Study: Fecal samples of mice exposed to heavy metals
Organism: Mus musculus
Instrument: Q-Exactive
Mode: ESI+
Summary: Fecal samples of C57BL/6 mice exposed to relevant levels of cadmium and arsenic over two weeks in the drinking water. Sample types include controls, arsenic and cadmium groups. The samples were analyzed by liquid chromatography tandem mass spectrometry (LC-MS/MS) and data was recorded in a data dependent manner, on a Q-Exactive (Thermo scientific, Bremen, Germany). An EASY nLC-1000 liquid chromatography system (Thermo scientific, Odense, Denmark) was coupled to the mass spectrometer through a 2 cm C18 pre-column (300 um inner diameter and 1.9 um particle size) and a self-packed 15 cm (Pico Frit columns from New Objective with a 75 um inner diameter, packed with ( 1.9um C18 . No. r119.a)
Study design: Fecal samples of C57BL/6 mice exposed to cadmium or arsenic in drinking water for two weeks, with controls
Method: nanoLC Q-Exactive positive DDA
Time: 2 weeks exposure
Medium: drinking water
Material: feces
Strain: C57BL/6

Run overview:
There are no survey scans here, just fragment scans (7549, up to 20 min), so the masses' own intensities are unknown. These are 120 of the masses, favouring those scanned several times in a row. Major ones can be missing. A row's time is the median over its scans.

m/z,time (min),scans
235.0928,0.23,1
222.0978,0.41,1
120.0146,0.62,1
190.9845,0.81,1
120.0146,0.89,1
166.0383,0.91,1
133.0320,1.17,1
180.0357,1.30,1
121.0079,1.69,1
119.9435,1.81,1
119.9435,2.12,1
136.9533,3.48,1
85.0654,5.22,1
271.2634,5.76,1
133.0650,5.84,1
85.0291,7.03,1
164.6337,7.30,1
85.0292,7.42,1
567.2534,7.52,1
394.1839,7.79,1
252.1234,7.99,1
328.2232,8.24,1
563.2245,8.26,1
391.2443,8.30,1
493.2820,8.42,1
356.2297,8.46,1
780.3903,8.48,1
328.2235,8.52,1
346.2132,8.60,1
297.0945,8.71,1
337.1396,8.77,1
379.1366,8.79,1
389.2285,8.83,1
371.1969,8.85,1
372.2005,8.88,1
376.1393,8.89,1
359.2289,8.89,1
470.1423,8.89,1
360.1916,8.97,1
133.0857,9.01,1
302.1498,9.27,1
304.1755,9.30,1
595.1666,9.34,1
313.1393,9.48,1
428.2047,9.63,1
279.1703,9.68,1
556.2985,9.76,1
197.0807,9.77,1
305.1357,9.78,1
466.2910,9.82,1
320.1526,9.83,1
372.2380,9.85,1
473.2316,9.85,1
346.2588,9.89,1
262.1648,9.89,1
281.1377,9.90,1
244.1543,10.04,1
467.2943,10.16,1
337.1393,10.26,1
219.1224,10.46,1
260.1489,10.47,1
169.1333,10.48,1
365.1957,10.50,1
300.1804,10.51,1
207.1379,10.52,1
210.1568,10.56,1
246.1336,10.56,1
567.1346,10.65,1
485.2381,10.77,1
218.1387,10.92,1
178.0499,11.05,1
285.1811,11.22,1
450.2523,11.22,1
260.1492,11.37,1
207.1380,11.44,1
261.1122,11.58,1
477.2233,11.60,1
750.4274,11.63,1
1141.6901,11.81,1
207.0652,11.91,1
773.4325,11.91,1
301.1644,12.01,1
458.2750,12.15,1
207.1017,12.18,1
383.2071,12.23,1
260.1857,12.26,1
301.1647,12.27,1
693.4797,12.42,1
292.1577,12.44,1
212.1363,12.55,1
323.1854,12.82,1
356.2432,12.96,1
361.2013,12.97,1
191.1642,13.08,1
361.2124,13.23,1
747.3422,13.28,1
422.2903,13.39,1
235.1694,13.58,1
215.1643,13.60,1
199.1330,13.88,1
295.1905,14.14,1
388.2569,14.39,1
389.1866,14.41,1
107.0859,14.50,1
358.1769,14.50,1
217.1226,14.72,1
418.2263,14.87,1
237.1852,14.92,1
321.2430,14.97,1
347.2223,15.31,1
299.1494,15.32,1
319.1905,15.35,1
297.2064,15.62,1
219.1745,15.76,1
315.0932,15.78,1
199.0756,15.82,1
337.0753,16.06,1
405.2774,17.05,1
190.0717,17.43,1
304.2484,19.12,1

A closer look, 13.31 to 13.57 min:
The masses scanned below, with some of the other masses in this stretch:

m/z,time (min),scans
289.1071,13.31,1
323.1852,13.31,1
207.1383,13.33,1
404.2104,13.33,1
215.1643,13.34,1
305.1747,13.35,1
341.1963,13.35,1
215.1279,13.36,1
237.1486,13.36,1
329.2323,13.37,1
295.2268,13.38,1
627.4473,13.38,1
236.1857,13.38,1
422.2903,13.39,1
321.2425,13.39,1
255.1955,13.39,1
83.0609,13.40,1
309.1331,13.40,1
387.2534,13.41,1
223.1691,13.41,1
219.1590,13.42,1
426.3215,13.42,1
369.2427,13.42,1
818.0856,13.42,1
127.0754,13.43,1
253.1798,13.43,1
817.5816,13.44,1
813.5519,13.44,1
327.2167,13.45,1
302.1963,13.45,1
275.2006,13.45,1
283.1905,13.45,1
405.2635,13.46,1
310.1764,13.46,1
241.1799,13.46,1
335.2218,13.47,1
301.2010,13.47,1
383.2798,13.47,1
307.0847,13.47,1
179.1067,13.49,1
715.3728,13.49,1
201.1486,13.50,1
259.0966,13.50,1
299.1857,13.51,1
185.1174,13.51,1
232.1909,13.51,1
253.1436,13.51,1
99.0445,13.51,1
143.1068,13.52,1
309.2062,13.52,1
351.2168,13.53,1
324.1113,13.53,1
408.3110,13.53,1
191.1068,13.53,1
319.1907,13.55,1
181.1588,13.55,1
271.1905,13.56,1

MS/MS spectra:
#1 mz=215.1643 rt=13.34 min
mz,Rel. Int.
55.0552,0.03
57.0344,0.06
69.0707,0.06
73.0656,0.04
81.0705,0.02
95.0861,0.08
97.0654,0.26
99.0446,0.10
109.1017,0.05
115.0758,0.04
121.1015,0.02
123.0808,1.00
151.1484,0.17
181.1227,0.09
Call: Likely formula C12H22O3 ([M+H]+, ion C12H23O3+). Much of the strong signal is not assigned to this ion.

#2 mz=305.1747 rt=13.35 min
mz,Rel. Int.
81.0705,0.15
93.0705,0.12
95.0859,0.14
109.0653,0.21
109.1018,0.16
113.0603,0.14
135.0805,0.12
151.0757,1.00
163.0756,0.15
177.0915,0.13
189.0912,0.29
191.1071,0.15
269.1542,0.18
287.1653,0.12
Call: The ion is C18H25O4+. (p = 1.00).
Peak formulas, by exact mass: m/z 81.0705 C6H9+; m/z 93.0705 C7H9+; m/z 95.0859 C7H11+; m/z 109.0653 C7H9O+; m/z 109.1018 C8H13+; m/z 113.0603 C6H9O2+; m/z 135.0805 C9H11O+; m/z 151.0757 C9H11O2+; m/z 163.0756 C10H11O2+; m/z 177.0915 C11H13O2+; m/z 189.0912 C12H13O2+; m/z 191.1071 C12H15O2+; m/z 269.1542 C18H21O2+ (2 H2O lost); m/z 287.1653 C18H23O3+ (H2O lost)

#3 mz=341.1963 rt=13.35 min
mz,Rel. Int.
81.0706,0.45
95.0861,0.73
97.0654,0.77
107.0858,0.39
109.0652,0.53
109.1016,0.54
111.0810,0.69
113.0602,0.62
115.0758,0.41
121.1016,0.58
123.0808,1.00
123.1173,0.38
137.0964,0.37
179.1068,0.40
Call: Best ion formula, uncertain: C18H29O6+. (p = 0.80).
Peak formulas, by exact mass: m/z 81.0706 C6H9+; m/z 95.0861 C7H11+; m/z 97.0654 C6H9O+; m/z 107.0858 C8H11+; m/z 109.0652 C7H9O+; m/z 109.1016 C8H13+; m/z 111.0810 C7H11O+; m/z 113.0602 C6H9O2+; m/z 115.0758 C6H11O2+; m/z 121.1016 C9H13+; m/z 123.0808 C8H11O+; m/z 123.1173 C9H15+; m/z 137.0964 C9H13O+; m/z 179.1068 C11H15O2+

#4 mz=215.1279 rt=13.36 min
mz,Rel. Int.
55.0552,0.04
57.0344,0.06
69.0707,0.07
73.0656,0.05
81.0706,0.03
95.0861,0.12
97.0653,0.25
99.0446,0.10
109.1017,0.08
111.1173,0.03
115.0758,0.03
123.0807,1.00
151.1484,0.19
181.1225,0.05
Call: Likely formula C11H18O4 ([M+H]+, ion C11H19O4+). (p = 0.89).
Peak formulas, by exact mass: m/z 55.0552 C4H7+; m/z 57.0344 C3H5O+; m/z 69.0707 C5H9+; m/z 73.0656 C4H9O+; m/z 95.0861 C7H11+; m/z 97.0653 C6H9O+; m/z 99.0446 C5H7O2+; m/z 109.1017 C8H13+; m/z 123.0807 C8H11O+ (C3H8O3 lost)

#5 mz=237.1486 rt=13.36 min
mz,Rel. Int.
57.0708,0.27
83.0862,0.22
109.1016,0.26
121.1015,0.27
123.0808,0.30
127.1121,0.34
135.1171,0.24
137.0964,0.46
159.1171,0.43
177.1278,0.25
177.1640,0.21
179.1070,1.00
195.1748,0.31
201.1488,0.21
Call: Likely formula C14H20O3 ([M+H]+, ion C14H21O3+). (p = 0.84).
Structure candidates for C14H20O3 [M+H]+, most likely first: CC(=O)C=C(C)C12OOC(C=C1C)CC2(C)C: 33%; CC(=O)C=C(C)C12OC1(C)C1OC1CC2(C)C: 7%; CC(=O)C=CC12OC1(C)C1(CCC2(C)C)CO1: 5%; CC(=O)C=CC1(C)C(=O)C2(CCC1(C)C)CO2: 3%; 2-acetyl-2-(3-oxobutyl)-4-prop-1-en-2-ylcyclopentan-1-one, C=C(C)C1CC(=O)C(CCC(C)=O)(C(C)=O)C1: 3%; other: 49%
Peak formulas, by exact mass: m/z 57.0708 C4H9+; m/z 83.0862 C6H11+; m/z 109.1016 C8H13+; m/z 121.1015 C9H13+; m/z 123.0808 C8H11O+; m/z 127.1121 C8H15O+; m/z 135.1171 C10H15+; m/z 137.0964 C9H13O+; m/z 159.1171 C12H15+ (C2H6O3 lost); m/z 177.1278 C12H17O+ (C2H4O2 lost); m/z 179.1070 C11H15O2+ (C3H6O lost)

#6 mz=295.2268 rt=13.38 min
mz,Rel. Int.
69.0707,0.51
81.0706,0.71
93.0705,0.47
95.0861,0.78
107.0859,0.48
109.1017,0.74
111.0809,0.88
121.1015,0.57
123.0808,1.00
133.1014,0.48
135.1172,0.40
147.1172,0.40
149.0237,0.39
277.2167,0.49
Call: The ion is C18H31O3+. (p = 1.00).
Peak formulas, by exact mass: m/z 69.0707 C5H9+; m/z 81.0706 C6H9+; m/z 93.0705 C7H9+; m/z 95.0861 C7H11+; m/z 107.0859 C8H11+; m/z 109.1017 C8H13+; m/z 111.0809 C7H11O+; m/z 121.1015 C9H13+; m/z 123.0808 C8H11O+; m/z 133.1014 C10H13+; m/z 135.1172 C10H15+; m/z 147.1172 C11H15+; m/z 277.2167 C18H29O2+ (H2O lost)

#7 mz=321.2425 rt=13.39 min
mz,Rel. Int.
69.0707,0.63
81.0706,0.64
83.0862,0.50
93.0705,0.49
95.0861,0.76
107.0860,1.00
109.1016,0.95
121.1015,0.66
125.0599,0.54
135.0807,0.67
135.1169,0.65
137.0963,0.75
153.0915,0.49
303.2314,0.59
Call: The ion is C20H33O3+. (p = 1.00).
Peak formulas, by exact mass: m/z 69.0707 C5H9+; m/z 81.0706 C6H9+; m/z 83.0862 C6H11+; m/z 93.0705 C7H9+; m/z 95.0861 C7H11+; m/z 107.0860 C8H11+; m/z 109.1016 C8H13+; m/z 121.1015 C9H13+; m/z 125.0599 C7H9O2+; m/z 135.0807 C9H11O+; m/z 135.1169 C10H15+; m/z 137.0963 C9H13O+; m/z 153.0915 C9H13O2+

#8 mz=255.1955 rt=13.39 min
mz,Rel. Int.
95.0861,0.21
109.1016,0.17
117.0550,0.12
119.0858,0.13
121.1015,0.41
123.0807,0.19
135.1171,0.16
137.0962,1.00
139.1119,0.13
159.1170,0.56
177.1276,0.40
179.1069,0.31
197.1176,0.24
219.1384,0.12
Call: The ion is C15H27O3+. (p = 1.00).
Peak formulas, by exact mass: m/z 95.0861 C7H11+; m/z 109.1016 C8H13+; m/z 117.0550 C5H9O3+; m/z 119.0858 C9H11+; m/z 121.1015 C9H13+; m/z 123.0807 C8H11O+; m/z 135.1171 C10H15+; m/z 137.0962 C9H13O+; m/z 139.1119 C9H15O+; m/z 159.1170 C12H15+; m/z 177.1276 C12H17O+; m/z 197.1176 C11H17O3+ (C4H10 lost)

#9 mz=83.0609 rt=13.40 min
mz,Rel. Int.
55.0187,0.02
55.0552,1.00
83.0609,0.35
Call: Likely formula C4H6N2 ([M+H]+, ion C4H7N2+).

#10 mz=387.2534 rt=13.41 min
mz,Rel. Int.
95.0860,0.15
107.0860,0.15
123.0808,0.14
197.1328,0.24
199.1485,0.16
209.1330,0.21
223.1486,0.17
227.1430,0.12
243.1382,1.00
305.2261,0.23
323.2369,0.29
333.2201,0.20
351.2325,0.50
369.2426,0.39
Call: The ion is C24H35O4+. (p = 1.00). Class: Steroids and steroid derivatives. May be an in-source fragment.
Peak formulas, by exact mass: m/z 95.0860 C7H11+; m/z 107.0860 C8H11+; m/z 123.0808 C8H11O+; m/z 197.1328 C15H17+; m/z 199.1485 C15H19+; m/z 209.1330 C16H17+; m/z 223.1486 C17H19+; m/z 227.1430 C16H19O+; m/z 243.1382 C16H19O2+; m/z 323.2369 C23H31O+ (CH2O2 + H2O lost); m/z 351.2325 C24H31O2+ (2 H2O lost); m/z 369.2426 C24H33O3+ (H2O lost)

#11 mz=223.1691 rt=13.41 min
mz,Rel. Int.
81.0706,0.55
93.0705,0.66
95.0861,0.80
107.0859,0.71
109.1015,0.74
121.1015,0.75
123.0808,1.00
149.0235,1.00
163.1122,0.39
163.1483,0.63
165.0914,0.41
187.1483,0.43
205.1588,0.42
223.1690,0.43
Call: The ion is C14H23O2+. (p = 1.00).
Peak formulas, by exact mass: m/z 81.0706 C6H9+; m/z 93.0705 C7H9+; m/z 95.0861 C7H11+; m/z 107.0859 C8H11+; m/z 109.1015 C8H13+; m/z 121.1015 C9H13+; m/z 123.0808 C8H11O+; m/z 163.1122 C11H15O+ (C3H8O lost); m/z 163.1483 C12H19+ (C2H4O2 lost); m/z 165.0914 C10H13O2+ (C4H10 lost); m/z 187.1483 C14H19+ (2 H2O lost); m/z 205.1588 C14H21O+ (H2O lost); m/z 223.1690 C14H23O2+ precursor

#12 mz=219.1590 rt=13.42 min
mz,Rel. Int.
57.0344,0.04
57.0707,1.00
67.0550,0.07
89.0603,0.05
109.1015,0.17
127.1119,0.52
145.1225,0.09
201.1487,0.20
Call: MG 8:0, C11H22O4, [M+H]+ (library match). The spectrum gives chain length, not branching or attachment site.
Peak formulas, by exact mass: m/z 57.0344 C3H5O+; m/z 57.0707 C4H9+; m/z 67.0550 C5H7+; m/z 89.0603 C4H9O2+; m/z 109.1015 C8H13+; m/z 127.1119 C8H15O+ (C3H8O3 lost); m/z 145.1225 C8H17O2+ (C3H6O2 lost); m/z 201.1487 C11H21O3+ (H2O lost)

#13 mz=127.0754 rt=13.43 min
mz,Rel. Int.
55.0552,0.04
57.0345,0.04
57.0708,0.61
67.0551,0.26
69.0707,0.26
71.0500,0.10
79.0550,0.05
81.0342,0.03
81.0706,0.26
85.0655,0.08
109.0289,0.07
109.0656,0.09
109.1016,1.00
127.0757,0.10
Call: Likely formula C7H10O2 ([M+H]+, ion C7H11O2+). (p = 0.80).
Peak formulas, by exact mass: m/z 57.0345 C3H5O+ (C4H6O lost); m/z 57.0708 C4H9+ (C3H2O2 lost); m/z 67.0551 C5H7+ (C2H4O2 lost); m/z 69.0707 C5H9+ (C2H2O2 lost); m/z 71.0500 C4H7O+ (C3H4O lost); m/z 79.0550 C6H7+ (CH4O2 lost); m/z 81.0706 C6H9+ (CH2O2 lost); m/z 85.0655 C5H9O+ (C2H2O lost); m/z 109.0656 C7H9O+ (H2O lost); m/z 127.0757 C7H11O2+ precursor

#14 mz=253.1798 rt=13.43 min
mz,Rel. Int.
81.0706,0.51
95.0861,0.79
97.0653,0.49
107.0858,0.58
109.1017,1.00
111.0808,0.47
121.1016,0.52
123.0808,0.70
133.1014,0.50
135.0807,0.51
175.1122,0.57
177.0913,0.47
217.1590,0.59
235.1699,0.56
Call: Likely formula C15H24O3 ([M+H]+, ion C15H25O3+). (p = 0.73).
Peak formulas, by exact mass: m/z 81.0706 C6H9+; m/z 95.0861 C7H11+; m/z 97.0653 C6H9O+; m/z 107.0858 C8H11+; m/z 109.1017 C8H13+; m/z 111.0808 C7H11O+; m/z 121.1016 C9H13+; m/z 123.0808 C8H11O+; m/z 133.1014 C10H13+; m/z 135.0807 C9H11O+; m/z 175.1122 C12H15O+; m/z 217.1590 C15H21O+ (2 H2O lost); m/z 235.1699 C15H23O2+ (H2O lost)

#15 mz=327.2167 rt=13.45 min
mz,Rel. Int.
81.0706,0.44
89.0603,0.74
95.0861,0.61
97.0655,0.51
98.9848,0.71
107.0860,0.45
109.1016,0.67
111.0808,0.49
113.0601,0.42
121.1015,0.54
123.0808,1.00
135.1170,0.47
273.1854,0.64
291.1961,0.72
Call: Formula only (level 4): ion C18H31O5+; adduct uncertain.
Peak formulas, by exact mass: m/z 81.0706 C6H9+; m/z 95.0861 C7H11+; m/z 97.0655 C6H9O+; m/z 107.0860 C8H11+; m/z 109.1016 C8H13+; m/z 111.0808 C7H11O+; m/z 113.0601 C6H9O2+; m/z 121.1015 C9H13+; m/z 123.0808 C8H11O+; m/z 135.1170 C10H15+; m/z 273.1854 C18H25O2+ (3 H2O lost); m/z 291.1961 C18H27O3+ (2 H2O lost)

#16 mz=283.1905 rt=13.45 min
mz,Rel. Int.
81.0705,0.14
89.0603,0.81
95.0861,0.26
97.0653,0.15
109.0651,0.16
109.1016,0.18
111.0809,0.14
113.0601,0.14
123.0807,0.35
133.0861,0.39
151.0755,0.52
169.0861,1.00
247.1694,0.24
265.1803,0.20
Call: Likely formula C16H26O4 ([M+H]+, ion C16H27O4+). (p = 0.79).
Peak formulas, by exact mass: m/z 81.0705 C6H9+; m/z 95.0861 C7H11+; m/z 97.0653 C6H9O+; m/z 109.0651 C7H9O+; m/z 109.1016 C8H13+; m/z 111.0809 C7H11O+; m/z 113.0601 C6H9O2+; m/z 123.0807 C8H11O+; m/z 151.0755 C9H11O2+; m/z 169.0861 C9H13O3+; m/z 247.1694 C16H23O2+ (2 H2O lost); m/z 265.1803 C16H25O3+ (H2O lost)

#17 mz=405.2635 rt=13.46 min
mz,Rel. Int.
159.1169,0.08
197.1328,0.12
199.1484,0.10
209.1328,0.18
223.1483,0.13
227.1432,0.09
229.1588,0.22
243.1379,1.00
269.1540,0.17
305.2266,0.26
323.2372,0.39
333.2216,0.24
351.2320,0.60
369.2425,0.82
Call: Likely formula C24H36O5 ([M+H]+, ion C24H37O5+). (p = 0.92). Class: Steroids and steroid derivatives.
Structure candidates, most likely first: 7beta-hydroxy-3,12-dioxo-5beta-cholan-24-oate, CC(CCC(=O)O)C1CCC2C3C(O)CC4CC(=O)CCC4(C)C3CC(=O)C12C as [M+H]+: 14%; 3alpha,12alpha-Dihydroxy-6-oxo-5beta-chol-7-en-24-oic Acid, CC(CCC(=O)O)C1CCC2C3=CC(=O)C4CC(O)CCC4(C)C3CC(O)C21C as [M+H]+: 11%; CC(CCC(=O)O)C1CCC2C3C(O)CC4CC(O)CCC4(C)C3C(=O)C(O)C12C as [M+H-H2O]+: 4%; CC12CCC(O)CC1CC(=O)C1(C)C2CC(=O)C2(C)C(CCCC(=O)O)CCC21 as [M+H]+: 3%; other: 68%
Peak formulas, by exact mass: m/z 159.1169 C12H15+; m/z 197.1328 C15H17+; m/z 199.1484 C15H19+; m/z 209.1328 C16H17+; m/z 227.1432 C16H19O+; m/z 229.1588 C16H21O+; m/z 243.1379 C16H19O2+; m/z 305.2266 C23H29+; m/z 323.2372 C23H31O+; m/z 333.2216 C24H29O+; m/z 351.2320 C24H31O2+ (3 H2O lost); m/z 369.2425 C24H33O3+ (2 H2O lost)

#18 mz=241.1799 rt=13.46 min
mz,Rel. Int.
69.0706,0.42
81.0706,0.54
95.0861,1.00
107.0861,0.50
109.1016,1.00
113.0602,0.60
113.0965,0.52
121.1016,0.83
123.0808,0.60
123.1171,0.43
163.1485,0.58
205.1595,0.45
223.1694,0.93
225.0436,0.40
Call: Likely formula C14H24O3 ([M+H]+, ion C14H25O3+). (p = 0.92).
Peak formulas, by exact mass: m/z 69.0706 C5H9+; m/z 81.0706 C6H9+; m/z 95.0861 C7H11+; m/z 107.0861 C8H11+; m/z 109.1016 C8H13+; m/z 113.0602 C6H9O2+; m/z 113.0965 C7H13O+; m/z 121.1016 C9H13+; m/z 123.0808 C8H11O+; m/z 123.1171 C9H15+; m/z 163.1485 C12H19+ (C2H6O3 lost); m/z 205.1595 C14H21O+ (2 H2O lost); m/z 223.1694 C14H23O2+ (H2O lost)

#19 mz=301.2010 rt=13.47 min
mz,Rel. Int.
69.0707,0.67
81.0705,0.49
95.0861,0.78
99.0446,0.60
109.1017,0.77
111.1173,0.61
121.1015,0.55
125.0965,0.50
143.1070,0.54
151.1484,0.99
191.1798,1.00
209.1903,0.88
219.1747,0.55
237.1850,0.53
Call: Likely formula C16H28O5 ([M+H]+, ion C16H29O5+). (p = 0.86).
Peak formulas, by exact mass: m/z 69.0707 C5H9+; m/z 81.0705 C6H9+; m/z 95.0861 C7H11+; m/z 99.0446 C5H7O2+; m/z 109.1017 C8H13+; m/z 111.1173 C8H15+; m/z 121.1015 C9H13+; m/z 125.0965 C8H13O+; m/z 143.1070 C8H15O2+; m/z 151.1484 C11H19+; m/z 191.1798 C14H23+; m/z 209.1903 C14H25O+ (C2H4O4 lost); m/z 219.1747 C15H23O+; m/z 237.1850 C15H25O2+ (CH2O2 + H2O lost)

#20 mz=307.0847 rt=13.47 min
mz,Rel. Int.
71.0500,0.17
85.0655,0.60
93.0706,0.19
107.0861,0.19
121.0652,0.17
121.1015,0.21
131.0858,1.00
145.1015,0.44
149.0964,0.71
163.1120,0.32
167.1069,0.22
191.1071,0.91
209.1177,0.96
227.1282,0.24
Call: Best ion formula, uncertain: C12H19O7S+. (p = 0.55).
Structure candidates for C12H18O7S [M+H]+, most likely first: Sulfo jasmonate, O=C(O)CC1CCC(=O)C1CC=CCCOS(=O)(=O)O: 24%; CC(C=CCC1C(=O)CCC1CC(=O)O)OS(=O)(=O)O: 6%; other: 70%
Peak formulas, by exact mass: m/z 71.0500 C4H7O+; m/z 85.0655 C5H9O+; m/z 93.0706 C7H9+; m/z 107.0861 C8H11+; m/z 121.0652 C8H9O+; m/z 121.1015 C9H13+; m/z 131.0858 C10H11+; m/z 145.1015 C11H13+; m/z 149.0964 C10H13O+; m/z 163.1120 C11H15O+; m/z 167.1069 C10H15O2+; m/z 209.1177 C12H17O3+ (H2O4S lost); m/z 227.1282 C12H19O4+ (SO3 lost)

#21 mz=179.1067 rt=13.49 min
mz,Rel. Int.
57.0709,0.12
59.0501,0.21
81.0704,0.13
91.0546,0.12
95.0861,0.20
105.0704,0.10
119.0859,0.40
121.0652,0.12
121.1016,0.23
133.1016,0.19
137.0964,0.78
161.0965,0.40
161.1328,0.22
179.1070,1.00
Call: The ion is C11H15O2+. (p = 1.00).
Peak formulas, by exact mass: m/z 57.0709 C4H9+; m/z 59.0501 C3H7O+; m/z 81.0704 C6H9+ (C5H6O2 lost); m/z 91.0546 C7H7+ (C4H8O2 lost); m/z 95.0861 C7H11+ (C4H4O2 lost); m/z 105.0704 C8H9+ (C3H6O2 lost); m/z 119.0859 C9H11+ (C2H4O2 lost); m/z 121.0652 C8H9O+ (C3H6O lost); m/z 121.1016 C9H13+ (C2H2O2 lost); m/z 133.1016 C10H13+ (CH2O2 lost); m/z 137.0964 C9H13O+ (C2H2O lost); m/z 161.0965 C11H13O+ (H2O lost); m/z 179.1070 C11H15O2+ precursor

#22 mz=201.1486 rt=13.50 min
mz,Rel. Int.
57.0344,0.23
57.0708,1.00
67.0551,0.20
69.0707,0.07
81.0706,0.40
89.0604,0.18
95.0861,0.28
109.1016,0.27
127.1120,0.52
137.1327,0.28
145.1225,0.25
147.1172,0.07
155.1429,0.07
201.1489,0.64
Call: Elutes with scan 12, and together they fit one molecule, C11H22O4, as [M+H]+ there and [M+H-H2O]+ here. That would make the ion C11H21O3+.
Peak formulas, by exact mass: m/z 57.0344 C3H5O+; m/z 57.0708 C4H9+; m/z 67.0551 C5H7+; m/z 69.0707 C5H9+; m/z 81.0706 C6H9+; m/z 95.0861 C7H11+; m/z 109.1016 C8H13+ (C3H8O3 lost); m/z 127.1120 C8H15O+ (C3H6O2 lost); m/z 137.1327 C10H17+ (CH2O2 + H2O lost); m/z 145.1225 C8H17O2+ (C3H4O lost); m/z 201.1489 C11H21O3+ precursor

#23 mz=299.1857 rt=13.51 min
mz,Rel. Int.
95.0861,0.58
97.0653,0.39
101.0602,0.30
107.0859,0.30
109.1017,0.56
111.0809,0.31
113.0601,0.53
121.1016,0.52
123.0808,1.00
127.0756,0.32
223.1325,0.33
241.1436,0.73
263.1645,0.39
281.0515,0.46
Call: Likely formula C16H26O5 ([M+H]+, ion C16H27O5+). (p = 0.75).
Structure candidates for C16H26O5 [M+H]+, most likely first: CC1CCC2(C)C(C)C(O)OC3OC4(C)CCC1C32OO4: 9%; CC1CCC2C(C)C(O)OC3OC4(C)CCC1C32COO4: 3%; CC1CCC2C(C)C(CO)OC3OC4(C)CCC1C32OO4: 3%; other: 85%
Peak formulas, by exact mass: m/z 95.0861 C7H11+; m/z 97.0653 C6H9O+; m/z 101.0602 C5H9O2+; m/z 107.0859 C8H11+; m/z 109.1017 C8H13+; m/z 111.0809 C7H11O+; m/z 113.0601 C6H9O2+; m/z 121.1016 C9H13+; m/z 123.0808 C8H11O+; m/z 127.0756 C7H11O2+; m/z 241.1436 C13H21O4+ (C3H6O lost); m/z 263.1645 C16H23O3+ (2 H2O lost)

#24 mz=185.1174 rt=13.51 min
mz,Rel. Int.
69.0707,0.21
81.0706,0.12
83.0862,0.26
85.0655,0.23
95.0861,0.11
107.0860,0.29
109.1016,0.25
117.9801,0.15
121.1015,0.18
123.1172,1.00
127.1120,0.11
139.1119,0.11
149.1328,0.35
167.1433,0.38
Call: The ion is C10H17O3+. (p = 0.99).
Peak formulas, by exact mass: m/z 69.0707 C5H9+; m/z 81.0706 C6H9+; m/z 83.0862 C6H11+; m/z 85.0655 C5H9O+; m/z 95.0861 C7H11+ (C3H6O3 lost); m/z 107.0860 C8H11+ (C2H6O3 lost); m/z 109.1016 C8H13+ (C2H4O3 lost); m/z 121.1015 C9H13+ (CH2O2 + H2O lost); m/z 123.1172 C9H15+ (CH2O3 lost); m/z 127.1120 C8H15O+ (C2H2O2 lost); m/z 139.1119 C9H15O+ (CH2O2 lost)

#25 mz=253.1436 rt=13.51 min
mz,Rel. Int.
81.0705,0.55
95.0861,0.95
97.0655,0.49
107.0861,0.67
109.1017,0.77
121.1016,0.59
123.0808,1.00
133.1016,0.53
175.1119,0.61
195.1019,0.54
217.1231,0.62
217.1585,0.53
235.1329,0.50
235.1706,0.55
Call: The ion is C14H21O4+. (p = 0.99).
Peak formulas, by exact mass: m/z 81.0705 C6H9+; m/z 95.0861 C7H11+; m/z 97.0655 C6H9O+; m/z 107.0861 C8H11+; m/z 109.1017 C8H13+; m/z 121.1016 C9H13+; m/z 123.0808 C8H11O+; m/z 133.1016 C10H13+; m/z 175.1119 C12H15O+ (C2H6O3 lost); m/z 195.1019 C11H15O3+ (C3H6O lost); m/z 217.1231 C14H17O2+ (2 H2O lost); m/z 235.1329 C14H19O3+ (H2O lost)

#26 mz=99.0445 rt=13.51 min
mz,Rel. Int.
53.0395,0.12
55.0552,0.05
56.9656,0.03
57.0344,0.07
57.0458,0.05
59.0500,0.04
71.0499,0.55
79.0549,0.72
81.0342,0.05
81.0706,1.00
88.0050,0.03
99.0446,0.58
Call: Likely formula C5H6O2 ([M+H]+, ion C5H7O2+).

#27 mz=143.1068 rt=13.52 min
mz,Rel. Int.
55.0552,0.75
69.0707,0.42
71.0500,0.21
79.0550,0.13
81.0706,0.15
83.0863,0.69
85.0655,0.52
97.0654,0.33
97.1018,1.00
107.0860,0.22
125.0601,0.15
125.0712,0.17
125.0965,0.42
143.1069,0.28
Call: The ion is C8H15O2+. (p = 1.00).
Peak formulas, by exact mass: m/z 55.0552 C4H7+ (C4H8O2 lost); m/z 69.0707 C5H9+ (C3H6O2 lost); m/z 71.0500 C4H7O+ (C4H8O lost); m/z 79.0550 C6H7+; m/z 81.0706 C6H9+ (C2H6O2 lost); m/z 83.0863 C6H11+ (C2H4O2 lost); m/z 85.0655 C5H9O+ (C3H6O lost); m/z 97.0654 C6H9O+ (C2H6O lost); m/z 97.1018 C7H13+ (CH2O2 lost); m/z 107.0860 C8H11+ (2 H2O lost); m/z 125.0965 C8H13O+ (H2O lost); m/z 143.1069 C8H15O2+ precursor

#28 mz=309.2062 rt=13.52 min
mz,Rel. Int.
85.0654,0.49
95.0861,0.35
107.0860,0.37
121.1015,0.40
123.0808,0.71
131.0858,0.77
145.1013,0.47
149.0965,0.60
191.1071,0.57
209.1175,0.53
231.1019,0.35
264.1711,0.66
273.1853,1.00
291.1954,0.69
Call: The ion is C18H29O4+. (p = 1.00).
Peak formulas, by exact mass: m/z 85.0654 C5H9O+; m/z 95.0861 C7H11+; m/z 107.0860 C8H11+; m/z 121.1015 C9H13+; m/z 123.0808 C8H11O+; m/z 131.0858 C10H11+; m/z 145.1013 C11H13+; m/z 149.0965 C10H13O+; m/z 191.1071 C12H15O2+; m/z 209.1175 C12H17O3+; m/z 273.1853 C18H25O2+ (2 H2O lost); m/z 291.1954 C18H27O3+ (H2O lost)

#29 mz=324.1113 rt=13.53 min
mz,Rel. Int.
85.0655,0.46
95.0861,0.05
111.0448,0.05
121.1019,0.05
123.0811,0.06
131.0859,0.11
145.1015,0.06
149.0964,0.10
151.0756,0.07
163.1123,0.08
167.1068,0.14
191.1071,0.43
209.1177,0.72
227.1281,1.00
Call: Small ions: 145.1015 C11H13+, 131.0859 C10H11+, 123.0811 C8H11O+, 121.1019 C9H13+, 111.0448 C6H7O2+, 95.0861 C7H11+, 85.0655 C5H9O+. Formula candidates: C15H19ClN3O3+ 0.36.

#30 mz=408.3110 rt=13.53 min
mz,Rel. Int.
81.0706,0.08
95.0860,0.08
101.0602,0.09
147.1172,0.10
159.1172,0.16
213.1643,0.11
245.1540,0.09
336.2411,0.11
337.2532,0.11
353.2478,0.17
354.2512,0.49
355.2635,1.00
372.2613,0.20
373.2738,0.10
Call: Likely formula C24H38O4 ([M+NH4]+, ion C24H42NO4+). (p = 0.72).
Peak formulas, by exact mass: m/z 81.0706 C6H9+; m/z 95.0860 C7H11+; m/z 101.0602 C5H9O2+; m/z 147.1172 C11H15+; m/z 159.1172 C12H15+; m/z 213.1643 C16H21+; m/z 337.2532 C24H33O+; m/z 355.2635 C24H35O2+ (2 H2O + NH3 lost); m/z 373.2738 C24H37O3+ (H2O + NH3 lost)

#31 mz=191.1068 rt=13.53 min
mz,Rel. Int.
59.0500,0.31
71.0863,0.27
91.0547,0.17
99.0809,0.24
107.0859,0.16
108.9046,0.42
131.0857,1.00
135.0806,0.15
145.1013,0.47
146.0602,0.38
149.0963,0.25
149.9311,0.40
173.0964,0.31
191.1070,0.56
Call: The ion is C12H15O2+. (p = 1.00).
Peak formulas, by exact mass: m/z 59.0500 C3H7O+; m/z 71.0863 C5H11+; m/z 91.0547 C7H7+; m/z 99.0809 C6H11O+ (C6H4O lost); m/z 107.0859 C8H11+ (C4H4O2 lost); m/z 131.0857 C10H11+ (C2H4O2 lost); m/z 135.0806 C9H11O+ (C3H4O lost); m/z 145.1013 C11H13+ (CH2O2 lost); m/z 149.0963 C10H13O+ (C2H2O lost); m/z 173.0964 C12H13O+ (H2O lost); m/z 191.1070 C12H15O2+ precursor

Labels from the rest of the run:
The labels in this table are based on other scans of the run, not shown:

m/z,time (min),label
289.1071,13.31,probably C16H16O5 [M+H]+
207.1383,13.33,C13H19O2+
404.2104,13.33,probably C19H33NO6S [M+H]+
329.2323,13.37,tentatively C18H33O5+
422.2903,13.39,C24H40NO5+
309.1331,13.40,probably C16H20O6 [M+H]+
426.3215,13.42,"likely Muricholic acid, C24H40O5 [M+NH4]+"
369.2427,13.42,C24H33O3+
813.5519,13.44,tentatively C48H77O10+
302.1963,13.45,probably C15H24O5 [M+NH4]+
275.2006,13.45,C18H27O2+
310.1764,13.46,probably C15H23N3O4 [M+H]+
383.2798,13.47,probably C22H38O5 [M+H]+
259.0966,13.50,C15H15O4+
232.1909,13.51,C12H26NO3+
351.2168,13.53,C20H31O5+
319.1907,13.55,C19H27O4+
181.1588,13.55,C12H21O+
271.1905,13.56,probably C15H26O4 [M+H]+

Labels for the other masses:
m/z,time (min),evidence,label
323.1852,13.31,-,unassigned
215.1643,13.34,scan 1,probably C12H22O3 [M+H]+ (the spectrum may be mixed)
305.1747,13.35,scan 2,C18H25O4+
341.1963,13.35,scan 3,tentatively C18H29O6+
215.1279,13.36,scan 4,probably C11H18O4 [M+H]+
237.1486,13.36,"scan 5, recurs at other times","probably C14H20O3 [M+H]+ (perhaps background, or a peak's tail)"
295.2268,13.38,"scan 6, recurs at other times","C18H31O3+ (perhaps background, or a peak's tail)"
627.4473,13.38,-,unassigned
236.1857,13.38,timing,probably [M+NH4]+ of the molecule that gives 219.1590 (putatively MG 8:0)
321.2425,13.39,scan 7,C20H33O3+
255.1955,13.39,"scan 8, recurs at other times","C15H27O3+ (perhaps background, or a peak's tail)"
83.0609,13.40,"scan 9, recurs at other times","probably C4H6N2 [M+H]+ (perhaps background, or a peak's tail)"
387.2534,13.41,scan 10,C24H35O4+
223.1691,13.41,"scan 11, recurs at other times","C14H23O2+ (perhaps background, or a peak's tail)"
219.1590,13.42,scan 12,"putatively MG 8:0, C11H22O4 [M+H]+"
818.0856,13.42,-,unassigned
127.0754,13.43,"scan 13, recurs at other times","probably C7H10O2 [M+H]+ (perhaps background, or a peak's tail)"
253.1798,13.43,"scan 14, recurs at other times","probably C15H24O3 [M+H]+ (perhaps background, or a peak's tail)"
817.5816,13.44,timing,probably [2M+H]+ of the molecule that gives 426.3215 (likely Muricholic acid)
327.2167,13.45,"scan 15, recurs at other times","C18H31O5+ (perhaps background, or a peak's tail)"
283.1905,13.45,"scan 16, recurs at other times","probably C16H26O4 [M+H]+ (perhaps background, or a peak's tail)"
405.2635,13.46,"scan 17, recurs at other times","probably C24H36O5 [M+H]+ (perhaps background, or a peak's tail)"
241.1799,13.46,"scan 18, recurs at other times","probably C14H24O3 [M+H]+ (perhaps background, or a peak's tail)"
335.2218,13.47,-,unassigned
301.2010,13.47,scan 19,probably C16H28O5 [M+H]+
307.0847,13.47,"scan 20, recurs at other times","tentatively C12H19O7S+ (perhaps background, or a peak's tail)"
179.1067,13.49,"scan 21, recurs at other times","C11H15O2+ (perhaps background, or a peak's tail)"
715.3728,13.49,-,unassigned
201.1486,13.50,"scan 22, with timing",probably [M+H-H2O]+ of the molecule that gives 219.1590 (putatively MG 8:0)
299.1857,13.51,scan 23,probably C16H26O5 [M+H]+
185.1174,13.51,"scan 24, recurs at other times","C10H17O3+ (perhaps background, or a peak's tail)"
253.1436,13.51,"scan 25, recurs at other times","C14H21O4+ (perhaps background, or a peak's tail)"
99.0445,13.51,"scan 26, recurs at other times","probably C5H6O2 [M+H]+ (perhaps background, or a peak's tail)"
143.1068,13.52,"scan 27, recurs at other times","C8H15O2+ (perhaps background, or a peak's tail)"
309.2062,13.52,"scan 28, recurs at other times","C18H29O4+ (perhaps background, or a peak's tail)"
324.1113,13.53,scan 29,unassigned
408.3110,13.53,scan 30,probably C24H38O4 [M+NH4]+
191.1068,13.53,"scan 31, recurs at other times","C12H15O2+ (perhaps background, or a peak's tail)"

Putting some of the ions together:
- At 13.42 min, 3 masses probably come from one molecule, putatively MG 8:0 (C11H22O4): 219.1590 [M+H]+, 236.1857 [M+NH4]+ and 201.1486 [M+H-H2O]+.
- At 13.42 min, 2 masses probably come from one molecule, likely Muricholic acid (C24H40O5): 426.3215 [M+NH4]+ and 817.5816 [2M+H]+.